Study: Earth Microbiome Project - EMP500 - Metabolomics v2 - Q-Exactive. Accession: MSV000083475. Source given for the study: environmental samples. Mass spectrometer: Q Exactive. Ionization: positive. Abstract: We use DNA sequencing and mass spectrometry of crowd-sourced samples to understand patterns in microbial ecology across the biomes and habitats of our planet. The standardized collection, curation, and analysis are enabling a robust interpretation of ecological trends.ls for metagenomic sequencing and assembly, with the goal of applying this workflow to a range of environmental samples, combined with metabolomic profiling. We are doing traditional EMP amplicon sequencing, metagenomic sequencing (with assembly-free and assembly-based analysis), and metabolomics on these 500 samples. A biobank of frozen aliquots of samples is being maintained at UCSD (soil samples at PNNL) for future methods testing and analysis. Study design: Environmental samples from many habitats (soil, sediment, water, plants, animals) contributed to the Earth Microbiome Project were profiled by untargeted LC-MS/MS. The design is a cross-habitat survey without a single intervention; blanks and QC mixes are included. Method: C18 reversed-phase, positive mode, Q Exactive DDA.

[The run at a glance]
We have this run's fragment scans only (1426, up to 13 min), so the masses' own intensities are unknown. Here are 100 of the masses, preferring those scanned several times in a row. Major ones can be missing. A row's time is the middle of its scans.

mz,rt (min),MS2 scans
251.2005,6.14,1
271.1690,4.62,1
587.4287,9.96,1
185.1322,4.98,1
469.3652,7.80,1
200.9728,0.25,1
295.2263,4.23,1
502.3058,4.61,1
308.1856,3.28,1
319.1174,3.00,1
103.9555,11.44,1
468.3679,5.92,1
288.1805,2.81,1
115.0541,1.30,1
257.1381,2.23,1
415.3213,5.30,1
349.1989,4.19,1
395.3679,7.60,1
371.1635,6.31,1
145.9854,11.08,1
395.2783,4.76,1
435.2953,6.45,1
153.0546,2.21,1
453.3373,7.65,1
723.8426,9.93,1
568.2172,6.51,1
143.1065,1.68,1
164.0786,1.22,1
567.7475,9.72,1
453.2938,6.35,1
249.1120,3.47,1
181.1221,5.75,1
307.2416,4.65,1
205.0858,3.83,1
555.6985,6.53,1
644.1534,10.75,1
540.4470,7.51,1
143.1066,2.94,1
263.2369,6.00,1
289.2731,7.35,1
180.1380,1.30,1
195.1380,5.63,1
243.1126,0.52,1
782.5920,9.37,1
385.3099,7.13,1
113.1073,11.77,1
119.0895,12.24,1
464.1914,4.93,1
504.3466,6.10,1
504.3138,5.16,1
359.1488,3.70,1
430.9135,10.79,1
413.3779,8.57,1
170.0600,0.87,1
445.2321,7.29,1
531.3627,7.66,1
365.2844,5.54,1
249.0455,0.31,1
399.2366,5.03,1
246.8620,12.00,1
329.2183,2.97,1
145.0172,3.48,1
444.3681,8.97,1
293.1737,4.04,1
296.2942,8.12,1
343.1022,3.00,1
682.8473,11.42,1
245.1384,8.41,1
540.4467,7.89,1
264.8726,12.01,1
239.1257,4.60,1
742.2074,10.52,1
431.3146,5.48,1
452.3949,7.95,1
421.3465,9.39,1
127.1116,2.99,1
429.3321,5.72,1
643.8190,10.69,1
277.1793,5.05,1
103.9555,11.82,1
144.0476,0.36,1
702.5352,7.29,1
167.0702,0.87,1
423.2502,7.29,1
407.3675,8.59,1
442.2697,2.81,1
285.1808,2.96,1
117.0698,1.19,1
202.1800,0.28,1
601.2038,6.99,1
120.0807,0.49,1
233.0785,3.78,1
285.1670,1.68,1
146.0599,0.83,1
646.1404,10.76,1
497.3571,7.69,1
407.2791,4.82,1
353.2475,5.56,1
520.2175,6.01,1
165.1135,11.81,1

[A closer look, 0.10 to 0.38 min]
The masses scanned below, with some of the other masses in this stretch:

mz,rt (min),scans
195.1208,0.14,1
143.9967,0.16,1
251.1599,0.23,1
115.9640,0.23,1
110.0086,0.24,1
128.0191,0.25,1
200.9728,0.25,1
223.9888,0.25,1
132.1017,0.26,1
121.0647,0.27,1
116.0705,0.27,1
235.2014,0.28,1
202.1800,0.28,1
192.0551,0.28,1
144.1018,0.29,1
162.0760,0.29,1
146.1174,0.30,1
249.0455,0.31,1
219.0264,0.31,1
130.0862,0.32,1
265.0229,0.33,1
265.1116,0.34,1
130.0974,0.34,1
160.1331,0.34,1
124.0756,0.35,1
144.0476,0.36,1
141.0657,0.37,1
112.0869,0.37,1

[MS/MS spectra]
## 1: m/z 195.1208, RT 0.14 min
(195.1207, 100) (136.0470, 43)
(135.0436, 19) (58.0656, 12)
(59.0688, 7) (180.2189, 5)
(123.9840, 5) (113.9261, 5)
Losses from the precursor: C3H9N to 136.0470. The ion is C11H16NO2+. What was isolated is the M+1 isotope of that ion.

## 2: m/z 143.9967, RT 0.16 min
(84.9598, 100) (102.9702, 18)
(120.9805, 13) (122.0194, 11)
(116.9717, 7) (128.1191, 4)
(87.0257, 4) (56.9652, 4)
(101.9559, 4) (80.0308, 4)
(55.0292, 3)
Likely inorganic or metal-containing ion.

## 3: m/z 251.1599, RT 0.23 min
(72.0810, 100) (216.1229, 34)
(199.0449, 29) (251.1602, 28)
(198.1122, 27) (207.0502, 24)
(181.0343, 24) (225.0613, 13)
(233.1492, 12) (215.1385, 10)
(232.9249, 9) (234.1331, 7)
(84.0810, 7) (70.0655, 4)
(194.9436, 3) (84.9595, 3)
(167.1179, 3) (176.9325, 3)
Likely formula C10H22N2O5 ([M+H]+, ion C10H23N2O5+).

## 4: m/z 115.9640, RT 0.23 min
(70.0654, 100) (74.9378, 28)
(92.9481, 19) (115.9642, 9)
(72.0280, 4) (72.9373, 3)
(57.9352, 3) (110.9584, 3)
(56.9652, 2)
Likely nickel adduct ion: NiC2H4NO+. This scan alone may not settle the call.

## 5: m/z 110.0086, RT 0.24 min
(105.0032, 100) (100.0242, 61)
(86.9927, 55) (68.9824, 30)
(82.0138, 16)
Likely magnesium adduct ion: MgC3H4NO2+.

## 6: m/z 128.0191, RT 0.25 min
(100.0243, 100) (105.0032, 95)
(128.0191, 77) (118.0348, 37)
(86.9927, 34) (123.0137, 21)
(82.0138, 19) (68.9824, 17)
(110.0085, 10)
Likely magnesium adduct ion: MgC3H6NO3+.

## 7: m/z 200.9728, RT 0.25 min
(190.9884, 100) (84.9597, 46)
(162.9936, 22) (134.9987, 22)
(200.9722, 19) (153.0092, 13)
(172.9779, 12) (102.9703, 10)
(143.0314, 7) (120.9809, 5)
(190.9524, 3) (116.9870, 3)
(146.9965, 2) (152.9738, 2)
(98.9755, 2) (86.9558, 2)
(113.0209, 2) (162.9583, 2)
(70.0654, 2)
Likely calcium adduct ion: CaC8H3NO3+.

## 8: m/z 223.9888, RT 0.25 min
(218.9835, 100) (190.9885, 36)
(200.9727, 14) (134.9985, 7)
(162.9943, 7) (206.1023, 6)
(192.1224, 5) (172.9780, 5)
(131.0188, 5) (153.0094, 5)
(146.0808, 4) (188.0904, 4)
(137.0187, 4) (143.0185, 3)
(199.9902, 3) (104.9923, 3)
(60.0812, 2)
Likely metal adduct ion.

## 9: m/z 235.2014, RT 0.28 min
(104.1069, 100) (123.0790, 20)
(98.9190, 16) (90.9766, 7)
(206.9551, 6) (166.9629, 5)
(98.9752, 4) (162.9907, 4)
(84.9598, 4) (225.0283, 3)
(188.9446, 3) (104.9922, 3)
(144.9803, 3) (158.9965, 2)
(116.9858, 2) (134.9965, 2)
Tentative composition C11H27N2O3+. Another ion of the same compound would help confirm this.

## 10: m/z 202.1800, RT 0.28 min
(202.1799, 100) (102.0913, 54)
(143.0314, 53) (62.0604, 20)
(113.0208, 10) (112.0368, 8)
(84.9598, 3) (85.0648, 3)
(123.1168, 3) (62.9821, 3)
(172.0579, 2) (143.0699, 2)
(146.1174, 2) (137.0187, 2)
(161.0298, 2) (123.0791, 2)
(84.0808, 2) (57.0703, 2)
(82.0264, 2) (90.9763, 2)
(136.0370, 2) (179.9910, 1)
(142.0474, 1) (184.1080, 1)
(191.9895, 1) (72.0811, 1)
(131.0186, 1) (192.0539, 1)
Peaks explained: 123.1168 C9H15+, 102.0913 C5H12NO+, 85.0648 C5H9O+, 62.0604 C2H8NO+. [M+H]+ of C11H23NO2; probably 4-Hydroxy-1-(2-hydroxyethyl)-2,2,6,6-tetramethylpiperidine, CC1(C)CC(O)CC(C)(C)N1CCO or a near isomer.
Candidates for C11H23NO2 [M+H]+, with the chance of each: 4-Hydroxy-1-(2-hydroxyethyl)-2,2,6,6-tetramethylpiperidine, CC1(C)CC(O)CC(C)(C)N1CCO 0.47 | not listed 0.53

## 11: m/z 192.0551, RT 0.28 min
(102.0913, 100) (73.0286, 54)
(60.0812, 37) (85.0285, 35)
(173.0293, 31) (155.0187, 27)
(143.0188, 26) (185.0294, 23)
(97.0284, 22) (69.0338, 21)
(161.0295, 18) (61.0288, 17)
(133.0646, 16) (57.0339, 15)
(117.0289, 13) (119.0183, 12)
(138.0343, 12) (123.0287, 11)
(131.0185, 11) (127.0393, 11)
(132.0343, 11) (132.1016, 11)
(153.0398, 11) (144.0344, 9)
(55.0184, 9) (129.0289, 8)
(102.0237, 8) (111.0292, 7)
Losses from the precursor: C2H4O2 to 132.0343. By mass alone: 97.0284 C5H5O2+, 85.0285 C4H5O2+, 73.0286 C3H5O2+, 69.0338 C4H5O+, 60.0812 C3H10N+. No formula scored well. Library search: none.

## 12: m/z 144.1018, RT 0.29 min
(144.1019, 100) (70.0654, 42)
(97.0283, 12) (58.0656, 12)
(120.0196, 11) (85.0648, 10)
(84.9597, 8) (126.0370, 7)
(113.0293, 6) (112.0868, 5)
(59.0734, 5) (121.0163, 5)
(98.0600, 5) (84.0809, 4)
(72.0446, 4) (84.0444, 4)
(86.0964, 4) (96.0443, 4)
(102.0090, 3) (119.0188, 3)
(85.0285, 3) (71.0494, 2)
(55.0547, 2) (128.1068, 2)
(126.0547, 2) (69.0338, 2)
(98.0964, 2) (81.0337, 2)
Losses from the precursor: C2H6O to 98.0600, C2H4O2 to 84.0809. Assigned product ions: 70.0654 C4H8N+, 58.0656 C3H8N+. Tentative composition C7H14NO2+.

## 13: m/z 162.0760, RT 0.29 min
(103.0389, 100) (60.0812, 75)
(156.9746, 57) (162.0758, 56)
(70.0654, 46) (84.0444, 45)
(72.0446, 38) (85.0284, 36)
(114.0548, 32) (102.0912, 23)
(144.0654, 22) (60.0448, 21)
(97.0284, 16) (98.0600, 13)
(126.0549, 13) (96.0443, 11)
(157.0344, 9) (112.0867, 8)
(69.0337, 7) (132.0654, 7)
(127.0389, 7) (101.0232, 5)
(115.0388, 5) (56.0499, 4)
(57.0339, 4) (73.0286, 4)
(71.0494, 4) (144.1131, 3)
The ion is C6H12NO4+.
Candidates for C6H13NO5 [M+H-H2O]+, with the chance of each: Glucosamine, NC1C(O)OC(CO)C(O)C1O 0.15 | 2-amino-6-(hydroxymethyl)oxane-3,4,5-triol, NC1OC(CO)C(O)C(O)C1O 0.11 | 3-amino-3-deoxy-glucopyranose, NC1C(O)C(O)OC(CO)C1O 0.07 | not listed 0.67

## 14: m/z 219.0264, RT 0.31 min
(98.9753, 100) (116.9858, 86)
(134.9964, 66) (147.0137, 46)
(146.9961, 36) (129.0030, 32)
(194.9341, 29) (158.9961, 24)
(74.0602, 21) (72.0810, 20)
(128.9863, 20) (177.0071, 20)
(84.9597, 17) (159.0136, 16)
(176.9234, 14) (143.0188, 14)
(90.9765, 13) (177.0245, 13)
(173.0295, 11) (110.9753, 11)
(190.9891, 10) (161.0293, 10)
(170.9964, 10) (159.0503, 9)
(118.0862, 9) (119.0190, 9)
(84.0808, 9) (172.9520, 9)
Tentative composition C9H8NaO5+. Another ion of the same compound would help confirm this. Some main peaks are unassigned, so the spectrum may be mixed.

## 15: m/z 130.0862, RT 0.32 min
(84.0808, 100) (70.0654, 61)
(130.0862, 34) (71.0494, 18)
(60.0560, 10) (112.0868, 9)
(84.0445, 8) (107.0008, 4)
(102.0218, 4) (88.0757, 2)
Losses from the precursor: CH2O2 to 84.0808, C2H4O2 to 70.0654. [M+H]+ of C6H11NO2; best candidate, uncertain: Pipecolic acid, O=C(O)C1CCCCN1. Class: Carboxylic acids and derivatives.
Candidates for C6H11NO2 [M+H]+, with the chance of each: Pipecolic acid, O=C(O)C1CCCCN1 0.59 | not listed 0.41

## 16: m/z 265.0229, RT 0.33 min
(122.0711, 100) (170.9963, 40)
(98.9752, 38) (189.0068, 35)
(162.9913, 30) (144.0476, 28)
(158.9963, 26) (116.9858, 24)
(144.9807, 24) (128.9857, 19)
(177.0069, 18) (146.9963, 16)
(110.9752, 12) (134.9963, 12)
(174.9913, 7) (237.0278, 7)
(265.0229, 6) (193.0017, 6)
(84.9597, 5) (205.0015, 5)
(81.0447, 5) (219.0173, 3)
Likely calcium adduct ion: CaC7H13O8+. This scan alone may not settle the call.

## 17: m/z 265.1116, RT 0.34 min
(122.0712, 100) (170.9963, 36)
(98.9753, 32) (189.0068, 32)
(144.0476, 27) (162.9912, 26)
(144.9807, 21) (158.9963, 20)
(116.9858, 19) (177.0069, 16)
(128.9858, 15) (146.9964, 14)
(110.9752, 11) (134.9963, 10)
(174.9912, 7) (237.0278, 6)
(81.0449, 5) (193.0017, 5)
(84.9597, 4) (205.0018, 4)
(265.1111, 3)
Assigned product ions: 144.0476 C6H10NOS+, 122.0712 C6H8N3+, 81.0449 C4H5N2+. The ion is C12H17N4OS+. Some main peaks are unassigned, so the spectrum may be mixed.

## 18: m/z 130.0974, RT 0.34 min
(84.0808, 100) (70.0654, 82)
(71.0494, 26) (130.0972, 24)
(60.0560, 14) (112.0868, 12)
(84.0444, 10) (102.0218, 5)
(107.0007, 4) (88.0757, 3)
Losses from the precursor: H2O to 112.0868. The ion is C5H12N3O+.
Candidates for C5H11N3O [M+H]+, with the chance of each: 4-guanidinobutanal, N=C(N)NCCCC=O 0.24 | 2-hydroxypyrrolidine-1-carboximidamide, N=C(N)N1CCCC1O 0.04 | not listed 0.72

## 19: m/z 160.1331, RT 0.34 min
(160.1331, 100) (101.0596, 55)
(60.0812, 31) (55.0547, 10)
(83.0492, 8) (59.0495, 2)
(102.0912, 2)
The ion is C8H18NO2+.

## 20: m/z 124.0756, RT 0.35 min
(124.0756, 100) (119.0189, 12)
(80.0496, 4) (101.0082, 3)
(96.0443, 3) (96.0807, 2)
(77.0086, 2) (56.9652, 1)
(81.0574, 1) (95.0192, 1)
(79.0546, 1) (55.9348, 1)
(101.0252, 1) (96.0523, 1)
Losses from the precursor: CO to 96.0807, C2H4 to 96.0443. Likely formula C7H9NO ([M+H]+, ion C7H10NO+).

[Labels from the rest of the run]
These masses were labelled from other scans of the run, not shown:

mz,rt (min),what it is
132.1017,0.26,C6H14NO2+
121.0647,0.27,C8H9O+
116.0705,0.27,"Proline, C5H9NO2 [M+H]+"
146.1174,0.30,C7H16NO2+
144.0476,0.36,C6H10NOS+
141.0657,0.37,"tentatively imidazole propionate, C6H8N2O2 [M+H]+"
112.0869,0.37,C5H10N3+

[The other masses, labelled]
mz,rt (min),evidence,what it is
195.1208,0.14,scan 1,perhaps an isotope peak of C11H16NO2+
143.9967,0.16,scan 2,probably an inorganic or metal-containing ion
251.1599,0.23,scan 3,probably C10H22N2O5 [M+H]+
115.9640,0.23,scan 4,probably a nickel adduct ion
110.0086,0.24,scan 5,probably a magnesium adduct ion
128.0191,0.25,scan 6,probably a magnesium adduct ion
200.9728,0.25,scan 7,probably a calcium adduct ion
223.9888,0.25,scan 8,probably a metal adduct ion
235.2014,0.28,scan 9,tentatively C11H27N2O3+
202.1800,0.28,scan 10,"likely 4-Hydroxy-1-(2-hydroxyethyl)-2,2,6,6-tetramethylpiperidine or an isomer, C11H23NO2 [M+H]+, usually a lab contaminant"
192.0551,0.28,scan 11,unlabelled
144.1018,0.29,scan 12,tentatively C7H14NO2+
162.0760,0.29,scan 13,C6H12NO4+
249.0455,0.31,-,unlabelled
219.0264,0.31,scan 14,tentatively C9H8NaO5+ (the spectrum may be mixed)
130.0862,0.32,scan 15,"tentatively Pipecolic acid, C6H11NO2 [M+H]+"
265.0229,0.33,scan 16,probably a calcium adduct ion
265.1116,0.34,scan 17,probably C12H17N4OS+ (the spectrum may be mixed)
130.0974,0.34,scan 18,C5H12N3O+
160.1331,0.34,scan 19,C8H18NO2+
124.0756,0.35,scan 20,probably C7H9NO [M+H]+